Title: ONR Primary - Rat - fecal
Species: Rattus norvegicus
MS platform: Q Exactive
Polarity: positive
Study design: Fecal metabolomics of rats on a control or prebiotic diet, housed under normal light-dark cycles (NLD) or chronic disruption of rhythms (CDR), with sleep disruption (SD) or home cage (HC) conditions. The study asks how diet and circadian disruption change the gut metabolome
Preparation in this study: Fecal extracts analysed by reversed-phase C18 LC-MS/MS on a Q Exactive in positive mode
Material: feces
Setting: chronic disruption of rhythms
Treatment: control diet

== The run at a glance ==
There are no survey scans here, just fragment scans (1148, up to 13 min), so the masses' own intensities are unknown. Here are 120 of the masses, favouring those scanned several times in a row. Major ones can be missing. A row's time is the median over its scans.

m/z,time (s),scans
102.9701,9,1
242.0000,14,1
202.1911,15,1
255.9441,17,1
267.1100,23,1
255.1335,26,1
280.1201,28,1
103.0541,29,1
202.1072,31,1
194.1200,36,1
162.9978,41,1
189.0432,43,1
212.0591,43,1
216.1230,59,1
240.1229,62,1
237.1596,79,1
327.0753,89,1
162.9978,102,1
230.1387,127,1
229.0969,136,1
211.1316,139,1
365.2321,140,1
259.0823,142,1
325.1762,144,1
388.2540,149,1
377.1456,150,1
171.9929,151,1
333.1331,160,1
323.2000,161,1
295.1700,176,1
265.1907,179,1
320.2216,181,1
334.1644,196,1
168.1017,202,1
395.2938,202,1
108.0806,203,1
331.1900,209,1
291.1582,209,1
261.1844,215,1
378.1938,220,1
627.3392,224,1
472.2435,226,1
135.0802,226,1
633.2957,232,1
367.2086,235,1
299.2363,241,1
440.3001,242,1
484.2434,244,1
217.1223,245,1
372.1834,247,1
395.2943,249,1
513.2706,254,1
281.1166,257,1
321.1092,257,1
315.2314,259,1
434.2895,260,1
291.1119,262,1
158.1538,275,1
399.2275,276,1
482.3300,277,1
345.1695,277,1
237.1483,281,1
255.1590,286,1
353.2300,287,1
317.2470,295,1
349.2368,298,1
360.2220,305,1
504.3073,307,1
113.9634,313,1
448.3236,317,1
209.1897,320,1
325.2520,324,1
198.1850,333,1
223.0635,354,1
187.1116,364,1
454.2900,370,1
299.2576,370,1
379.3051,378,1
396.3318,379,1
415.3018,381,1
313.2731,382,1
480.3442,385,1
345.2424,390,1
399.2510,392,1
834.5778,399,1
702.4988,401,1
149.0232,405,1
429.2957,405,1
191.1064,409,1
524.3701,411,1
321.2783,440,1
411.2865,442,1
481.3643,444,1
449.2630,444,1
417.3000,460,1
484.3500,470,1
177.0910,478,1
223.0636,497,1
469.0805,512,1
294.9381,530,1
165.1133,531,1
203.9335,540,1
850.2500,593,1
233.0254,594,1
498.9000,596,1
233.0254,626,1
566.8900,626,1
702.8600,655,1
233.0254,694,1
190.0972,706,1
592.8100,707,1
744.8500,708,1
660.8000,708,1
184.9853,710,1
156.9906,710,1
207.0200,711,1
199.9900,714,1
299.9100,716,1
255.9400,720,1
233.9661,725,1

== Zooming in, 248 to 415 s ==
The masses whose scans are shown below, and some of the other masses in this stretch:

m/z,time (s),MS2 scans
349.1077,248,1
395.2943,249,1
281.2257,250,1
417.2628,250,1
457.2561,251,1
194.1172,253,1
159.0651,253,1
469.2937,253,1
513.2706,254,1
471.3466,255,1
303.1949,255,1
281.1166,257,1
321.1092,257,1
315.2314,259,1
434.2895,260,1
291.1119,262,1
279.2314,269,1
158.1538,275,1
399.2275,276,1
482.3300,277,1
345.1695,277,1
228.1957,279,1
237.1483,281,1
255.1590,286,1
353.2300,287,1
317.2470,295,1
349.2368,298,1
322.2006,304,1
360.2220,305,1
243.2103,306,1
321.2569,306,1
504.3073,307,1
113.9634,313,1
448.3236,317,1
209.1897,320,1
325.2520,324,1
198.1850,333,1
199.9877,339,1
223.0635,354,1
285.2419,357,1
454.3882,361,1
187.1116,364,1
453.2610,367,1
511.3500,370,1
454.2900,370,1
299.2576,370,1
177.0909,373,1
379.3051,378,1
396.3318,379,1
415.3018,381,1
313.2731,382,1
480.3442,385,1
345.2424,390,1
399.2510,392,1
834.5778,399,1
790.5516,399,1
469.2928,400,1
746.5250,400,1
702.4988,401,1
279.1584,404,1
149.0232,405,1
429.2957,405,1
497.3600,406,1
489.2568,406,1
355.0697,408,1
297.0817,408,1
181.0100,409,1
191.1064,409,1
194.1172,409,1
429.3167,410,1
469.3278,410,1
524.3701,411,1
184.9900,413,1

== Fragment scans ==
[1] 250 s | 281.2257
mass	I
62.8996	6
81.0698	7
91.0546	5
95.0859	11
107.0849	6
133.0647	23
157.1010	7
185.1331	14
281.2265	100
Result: Tentative composition C21H29+.
Assigned peaks:
  m/z 281.2265 precursor
  m/z 185.1331 C14H17+ (loss of C7H12)
  m/z 157.1010 C12H13+
  m/z 107.0849 C8H11+
  m/z 95.0859 C7H11+
  m/z 91.0546 C7H7+
  m/z 81.0698 C6H9+
Chance of each structure for C21H32O2 [M+H-2H2O]+:
  17% pregnenolone, CC(=O)C1CCC2C3CC=C4CC(O)CCC4(C)C3CCC12C
  83% other

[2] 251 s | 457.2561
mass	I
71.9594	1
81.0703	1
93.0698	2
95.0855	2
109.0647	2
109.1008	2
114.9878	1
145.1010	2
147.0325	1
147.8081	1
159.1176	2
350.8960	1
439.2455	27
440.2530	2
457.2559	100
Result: Likely formula C25H38O6 ([M+Na]+, ion C25H38NaO6+). Likely class: Prenol lipids.
Assigned peaks:
  m/z 457.2559 precursor
  m/z 439.2455 C25H36NaO5+ (loss of H2O)
  m/z 159.1176 C12H15+
  m/z 145.1010 C11H13+
  m/z 109.1008 C8H13+
  m/z 109.0647 C7H9O+
  m/z 95.0855 C7H11+
  m/z 93.0698 C7H9+
  m/z 81.0703 C6H9+

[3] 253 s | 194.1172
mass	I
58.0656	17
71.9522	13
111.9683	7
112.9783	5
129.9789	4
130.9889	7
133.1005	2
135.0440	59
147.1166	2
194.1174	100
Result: Likely formula C11H16NO2 ([M]+, ion C11H16NO2+).
Assigned peaks:
  m/z 194.1174 precursor
  m/z 135.0440 C8H7O2+ (loss of C3H9N)
  m/z 58.0656 C3H8N+
Chance of each structure for C11H16NO2 [M]+:
  48% (4-carboxyphenyl)methyl-trimethylazanium, C[N+](C)(C)Cc1ccc(C(=O)O)cc1
  3% (3-carboxyphenyl)methyl-trimethylazanium, C[N+](C)(C)Cc1cccc(C(=O)O)c1
  49% other

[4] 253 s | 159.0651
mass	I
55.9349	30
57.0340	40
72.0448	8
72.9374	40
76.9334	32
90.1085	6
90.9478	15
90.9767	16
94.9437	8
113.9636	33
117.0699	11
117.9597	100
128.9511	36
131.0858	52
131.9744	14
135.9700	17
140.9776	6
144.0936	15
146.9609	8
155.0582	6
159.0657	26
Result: Tentative composition C7H11O4+. This scan alone may not settle the call.

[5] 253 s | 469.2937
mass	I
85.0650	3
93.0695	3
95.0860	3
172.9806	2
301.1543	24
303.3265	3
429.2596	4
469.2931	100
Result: Tentative composition C29H41O5+. This scan alone may not settle the call.

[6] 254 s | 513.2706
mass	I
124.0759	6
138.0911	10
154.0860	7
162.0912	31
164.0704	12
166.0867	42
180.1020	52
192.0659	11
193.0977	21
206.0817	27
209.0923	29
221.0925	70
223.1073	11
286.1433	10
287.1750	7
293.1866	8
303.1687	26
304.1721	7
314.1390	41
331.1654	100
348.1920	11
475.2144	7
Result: Low-mass fragments fit 166.0867 C9H12NO2+, 154.0860 C8H12NO2+, 124.0759 C7H10NO+. Formula candidates: C27H37N4O6+, score 0.09. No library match.

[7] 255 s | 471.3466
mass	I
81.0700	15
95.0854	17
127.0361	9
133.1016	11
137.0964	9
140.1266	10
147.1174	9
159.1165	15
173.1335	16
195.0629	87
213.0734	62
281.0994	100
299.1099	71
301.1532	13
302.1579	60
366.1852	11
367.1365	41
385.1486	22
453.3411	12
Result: Tentative composition C30H47O4+. Much of the strong signal is not assigned to this ion.

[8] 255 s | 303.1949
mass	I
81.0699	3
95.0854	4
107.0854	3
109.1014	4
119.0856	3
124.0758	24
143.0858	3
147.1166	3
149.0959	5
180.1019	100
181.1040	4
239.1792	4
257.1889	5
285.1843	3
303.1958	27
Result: Tentative composition C19H27O3+. Another ion of the same compound would help confirm this. Much of the strong signal is not assigned to this ion.

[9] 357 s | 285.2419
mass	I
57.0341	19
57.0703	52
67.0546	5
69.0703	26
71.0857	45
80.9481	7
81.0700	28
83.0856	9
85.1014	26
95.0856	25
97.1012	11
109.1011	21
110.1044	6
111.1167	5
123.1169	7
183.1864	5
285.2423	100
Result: Likely formula C17H34O4 ([M+H-H2O]+, ion C17H33O3+). Likely class: Glycerolipids.
Assigned peaks:
  m/z 285.2423 precursor
  m/z 123.1169 C9H15+
  m/z 111.1167 C8H15+
  m/z 109.1011 C8H13+
  m/z 97.1012 C7H13+
  m/z 95.0856 C7H11+
  m/z 85.1014 C6H13+
  m/z 83.0856 C6H11+
  m/z 81.0700 C6H9+
  m/z 71.0857 C5H11+
  m/z 69.0703 C5H9+
  m/z 67.0546 C5H7+
  m/z 57.0703 C4H9+
  m/z 57.0341 C3H5O+

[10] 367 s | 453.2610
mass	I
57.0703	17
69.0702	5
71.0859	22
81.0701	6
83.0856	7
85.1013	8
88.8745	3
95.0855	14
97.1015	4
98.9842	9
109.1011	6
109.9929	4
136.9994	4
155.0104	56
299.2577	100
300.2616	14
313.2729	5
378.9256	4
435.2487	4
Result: Tentative composition C21H42O8P+.
Assigned peaks:
  m/z 435.2487 C21H40O7P+ (loss of H2O)
  m/z 313.2729 C19H37O3+
  m/z 299.2577 C18H35O3+
  m/z 155.0104 C3H8O5P+
  m/z 136.9994 C3H6O4P+
  m/z 109.1011 C8H13+
  m/z 98.9842 H4O4P+
  m/z 95.0855 C7H11+
  m/z 85.1013 C6H13+
  m/z 83.0856 C6H11+
  m/z 81.0701 C6H9+
  m/z 71.0859 C5H11+
  m/z 69.0702 C5H9+
  m/z 57.0703 C4H9+

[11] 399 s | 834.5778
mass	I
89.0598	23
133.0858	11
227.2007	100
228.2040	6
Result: [M+NH4]+ of C40H80O16; probably CCCCCCCCCCCC(=O)OCCOCCOCCOCCOCCOCCOCCOCCOCCOCCOCCOCCOCCOCCO or a near isomer. Likely class: Fatty Acyls.
Assigned peaks:
  m/z 227.2007 C14H27O2+
  m/z 133.0858 C6H13O3+
  m/z 89.0598 C4H9O2+

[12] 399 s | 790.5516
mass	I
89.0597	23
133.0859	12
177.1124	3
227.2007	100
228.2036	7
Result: [M+NH4]+ of C38H76O15; probably CCCCCCCCCCCC(=O)OCCOCCOCCOCCOCCOCCOCCOCCOCCOCCOCCOCCOCCO or a near isomer. Likely class: Fatty Acyls.
Assigned peaks:
  m/z 227.2007 C14H27O2+
  m/z 133.0859 C6H13O3+
  m/z 89.0597 C4H9O2+

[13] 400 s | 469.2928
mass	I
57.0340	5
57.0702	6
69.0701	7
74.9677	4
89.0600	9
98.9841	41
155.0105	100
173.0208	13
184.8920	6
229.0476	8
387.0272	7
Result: A weak lead: LPG O-16:1, C22H45O8P, [M+H]+.
Assigned peaks:
  m/z 229.0476 C6H14O7P+
  m/z 173.0208 C3H10O6P+
  m/z 155.0105 C3H8O5P+
  m/z 98.9841 H4O4P+
  m/z 89.0600 C4H9O2+
  m/z 69.0701 C5H9+
  m/z 57.0702 C4H9+
  m/z 57.0340 C3H5O+

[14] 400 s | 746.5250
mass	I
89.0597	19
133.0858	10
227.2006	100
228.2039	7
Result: [M+NH4]+ of C36H72O14; probably CCCCCCCCCCCC(=O)OCCOCCOCCOCCOCCOCCOCCOCCOCCOCCOCCOCCO or a near isomer. Likely class: Fatty Acyls.
Assigned peaks:
  m/z 227.2006 C14H27O2+
  m/z 133.0858 C6H13O3+
  m/z 89.0597 C4H9O2+

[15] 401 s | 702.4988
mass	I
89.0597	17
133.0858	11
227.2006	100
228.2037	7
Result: [M+NH4]+ of C34H68O13; probably CCCCCCCCCCCC(=O)OCCOCCOCCOCCOCCOCCOCCOCCOCCOCCOCCO or a near isomer. Likely class: Fatty Acyls.
Assigned peaks:
  m/z 227.2006 C14H27O2+
  m/z 133.0858 C6H13O3+
  m/z 89.0597 C4H9O2+

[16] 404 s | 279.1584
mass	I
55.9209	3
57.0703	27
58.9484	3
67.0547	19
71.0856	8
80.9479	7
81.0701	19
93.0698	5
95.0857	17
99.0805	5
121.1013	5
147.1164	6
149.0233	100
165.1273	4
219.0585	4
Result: [M+H]+ of C16H22O4; a weak lead is Dibutyl phthalate, CCCCOC(=O)c1ccccc1C(=O)OCCCC or something close to it. Likely class: Benzene and substituted derivatives.
Assigned peaks:
  m/z 149.0233 C8H5O3+
  m/z 147.1164 C11H15+
  m/z 121.1013 C9H13+
  m/z 99.0805 C6H11O+
  m/z 95.0857 C7H11+
  m/z 93.0698 C7H9+
  m/z 81.0701 C6H9+
  m/z 71.0856 C5H11+
  m/z 67.0547 C5H7+
  m/z 57.0703 C4H9+

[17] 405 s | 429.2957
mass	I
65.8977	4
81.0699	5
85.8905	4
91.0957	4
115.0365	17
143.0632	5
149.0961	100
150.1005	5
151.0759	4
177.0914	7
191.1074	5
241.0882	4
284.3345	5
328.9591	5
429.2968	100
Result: Tentative composition C25H42NaO4+.
Assigned peaks:
  m/z 429.2968 precursor
  m/z 191.1074 C12H15O2+
  m/z 177.0914 C11H13O2+
  m/z 151.0759 C9H11O2+
  m/z 149.0961 C10H13O+
  m/z 115.0365 C3H8NaO3+
  m/z 81.0699 C6H9+

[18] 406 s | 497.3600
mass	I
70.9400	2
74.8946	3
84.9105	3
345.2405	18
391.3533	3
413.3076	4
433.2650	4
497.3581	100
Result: Tentative composition C30H50NaO4+.

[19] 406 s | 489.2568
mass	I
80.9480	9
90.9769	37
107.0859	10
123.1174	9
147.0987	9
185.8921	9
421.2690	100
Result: Low-mass fragments fit 123.1174 C9H15+, 107.0859 C8H11+. No confident formula. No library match.

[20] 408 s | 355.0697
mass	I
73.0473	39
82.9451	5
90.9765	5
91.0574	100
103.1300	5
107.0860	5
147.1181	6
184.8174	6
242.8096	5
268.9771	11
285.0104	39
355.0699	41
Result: Reads as siloxane background ion.

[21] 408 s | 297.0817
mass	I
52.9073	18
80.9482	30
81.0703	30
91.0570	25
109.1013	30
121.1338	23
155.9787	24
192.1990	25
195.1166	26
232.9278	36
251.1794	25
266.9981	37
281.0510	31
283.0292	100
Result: Reads as metal adduct ion. This scan alone may not settle the call.

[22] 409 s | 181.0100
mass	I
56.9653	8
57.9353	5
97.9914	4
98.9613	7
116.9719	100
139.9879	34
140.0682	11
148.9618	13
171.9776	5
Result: Reads as inorganic or metal-containing ion.

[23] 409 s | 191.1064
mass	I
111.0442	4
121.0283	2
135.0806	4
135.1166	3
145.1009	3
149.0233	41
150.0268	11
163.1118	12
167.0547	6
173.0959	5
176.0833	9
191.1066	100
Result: The ion is C12H15O2+. This scan alone may not settle the call.

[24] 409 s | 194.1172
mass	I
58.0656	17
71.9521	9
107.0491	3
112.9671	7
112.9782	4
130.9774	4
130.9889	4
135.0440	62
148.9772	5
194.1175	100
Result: Likely formula C11H16NO2 ([M]+, ion C11H16NO2+).
Assigned peaks:
  m/z 194.1175 precursor
  m/z 135.0440 C8H7O2+ (loss of C3H9N)
  m/z 107.0491 C7H7O+ (loss of C4H9NO)
  m/z 58.0656 C3H8N+
Chance of each structure for C11H16NO2 [M]+:
  48% (4-carboxyphenyl)methyl-trimethylazanium, C[N+](C)(C)Cc1ccc(C(=O)O)cc1
  3% (3-carboxyphenyl)methyl-trimethylazanium, C[N+](C)(C)Cc1cccc(C(=O)O)c1
  49% other

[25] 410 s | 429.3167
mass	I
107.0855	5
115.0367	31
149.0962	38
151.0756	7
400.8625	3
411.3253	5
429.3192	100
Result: Tentative composition C22H46NaO6+. This scan alone may not settle the call.
Assigned peaks:
  m/z 429.3192 precursor
  m/z 151.0756 C9H11O2+
  m/z 149.0962 C10H13O+
  m/z 115.0367 C3H8NaO3+
  m/z 107.0855 C8H11+

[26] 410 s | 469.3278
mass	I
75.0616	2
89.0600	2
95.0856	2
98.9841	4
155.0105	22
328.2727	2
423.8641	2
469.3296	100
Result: Tentative composition C28H46NaO4+. Another ion of the same compound would help confirm this.
Assigned peaks:
  m/z 469.3296 precursor
  m/z 95.0856 C7H11+

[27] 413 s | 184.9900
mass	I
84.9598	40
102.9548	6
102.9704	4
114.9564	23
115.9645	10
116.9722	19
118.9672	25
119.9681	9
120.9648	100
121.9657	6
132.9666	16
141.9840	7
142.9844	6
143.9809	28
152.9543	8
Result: Reads as inorganic or metal-containing ion.

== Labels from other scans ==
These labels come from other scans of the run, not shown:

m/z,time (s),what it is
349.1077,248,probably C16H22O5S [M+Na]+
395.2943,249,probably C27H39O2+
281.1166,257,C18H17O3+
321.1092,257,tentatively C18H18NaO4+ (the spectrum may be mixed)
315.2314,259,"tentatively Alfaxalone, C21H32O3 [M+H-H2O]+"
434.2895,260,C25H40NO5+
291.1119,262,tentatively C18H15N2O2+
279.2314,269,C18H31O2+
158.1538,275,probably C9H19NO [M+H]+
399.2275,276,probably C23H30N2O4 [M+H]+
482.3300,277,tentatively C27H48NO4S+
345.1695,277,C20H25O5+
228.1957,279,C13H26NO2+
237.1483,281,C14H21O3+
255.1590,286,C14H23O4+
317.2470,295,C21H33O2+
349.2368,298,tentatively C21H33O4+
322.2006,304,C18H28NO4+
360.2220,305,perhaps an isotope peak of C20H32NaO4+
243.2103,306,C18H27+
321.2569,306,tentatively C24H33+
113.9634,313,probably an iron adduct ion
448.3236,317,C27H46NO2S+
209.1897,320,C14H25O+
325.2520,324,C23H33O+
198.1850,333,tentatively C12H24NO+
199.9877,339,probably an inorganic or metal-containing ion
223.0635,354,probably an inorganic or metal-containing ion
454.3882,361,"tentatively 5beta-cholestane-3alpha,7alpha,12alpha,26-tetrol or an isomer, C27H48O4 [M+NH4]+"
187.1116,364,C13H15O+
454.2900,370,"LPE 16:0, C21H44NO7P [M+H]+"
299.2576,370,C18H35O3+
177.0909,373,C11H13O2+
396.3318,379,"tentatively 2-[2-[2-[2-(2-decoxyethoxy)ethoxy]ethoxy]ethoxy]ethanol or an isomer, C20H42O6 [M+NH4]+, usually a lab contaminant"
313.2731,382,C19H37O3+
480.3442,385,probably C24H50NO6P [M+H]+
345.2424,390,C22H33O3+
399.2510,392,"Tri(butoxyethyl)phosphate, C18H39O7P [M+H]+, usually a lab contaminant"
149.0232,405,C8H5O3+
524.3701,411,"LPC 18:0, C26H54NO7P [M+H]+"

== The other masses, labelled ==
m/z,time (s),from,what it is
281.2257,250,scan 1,tentatively C21H29+
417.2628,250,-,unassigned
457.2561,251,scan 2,probably C25H38O6 [M+Na]+
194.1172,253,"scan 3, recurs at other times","probably C11H16NO2 [M]+ (perhaps background, or a peak's tail)"
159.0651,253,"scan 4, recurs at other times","tentatively C7H11O4+ (perhaps background, or a peak's tail)"
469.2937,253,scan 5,tentatively C29H41O5+
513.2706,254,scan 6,unassigned
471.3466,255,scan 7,tentatively C30H47O4+ (the spectrum may be mixed)
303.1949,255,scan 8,tentatively C19H27O3+ (the spectrum may be mixed)
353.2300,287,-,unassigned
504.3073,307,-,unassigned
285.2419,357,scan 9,probably C17H34O4 [M+H-H2O]+
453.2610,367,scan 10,tentatively C21H42O8P+
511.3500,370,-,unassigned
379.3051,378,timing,"probably [M+H]+ of the molecule that gives 396.3318 (C20H42O6), usually a lab contaminant"
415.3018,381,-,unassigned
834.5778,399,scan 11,"likely CCCCCCCCCCCC(=O)OCCOCCOCCOCCOCCOCCOCCOCCOCCOCCOCCOCCOCCOCCO or an isomer, C40H80O16 [M+NH4]+, usually a lab contaminant"
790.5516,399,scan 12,"likely CCCCCCCCCCCC(=O)OCCOCCOCCOCCOCCOCCOCCOCCOCCOCCOCCOCCOCCO or an isomer, C38H76O15 [M+NH4]+, usually a lab contaminant"
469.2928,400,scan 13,"tentatively LPG O-16:1, C22H45O8P [M+H]+"
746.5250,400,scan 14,"likely CCCCCCCCCCCC(=O)OCCOCCOCCOCCOCCOCCOCCOCCOCCOCCOCCOCCO or an isomer, C36H72O14 [M+NH4]+, usually a lab contaminant"
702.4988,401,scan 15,"likely CCCCCCCCCCCC(=O)OCCOCCOCCOCCOCCOCCOCCOCCOCCOCCOCCO or an isomer, C34H68O13 [M+NH4]+, usually a lab contaminant"
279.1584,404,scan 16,"tentatively Dibutyl phthalate or an isomer, C16H22O4 [M+H]+, usually a lab contaminant"
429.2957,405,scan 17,tentatively C25H42NaO4+
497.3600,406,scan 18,tentatively C30H50NaO4+
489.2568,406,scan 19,unassigned
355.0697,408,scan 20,probably a siloxane background ion
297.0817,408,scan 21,probably a metal adduct ion
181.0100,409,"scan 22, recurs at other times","probably an inorganic or metal-containing ion (perhaps background, or a peak's tail)"
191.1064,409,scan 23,probably C12H15O2+
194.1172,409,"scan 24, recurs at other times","probably C11H16NO2 [M]+ (perhaps background, or a peak's tail)"
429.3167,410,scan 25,tentatively C22H46NaO6+
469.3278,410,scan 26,tentatively C28H46NaO4+
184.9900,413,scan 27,probably an inorganic or metal-containing ion

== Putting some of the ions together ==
- At 379 s, 2 masses probably come from one molecule, tentatively 2-[2-[2-[2-(2-decoxyethoxy)ethoxy]ethoxy]ethoxy]ethanol or an isomer (C20H42O6), usually a lab contaminant: 396.3318 [M+NH4]+ and 379.3051 [M+H]+.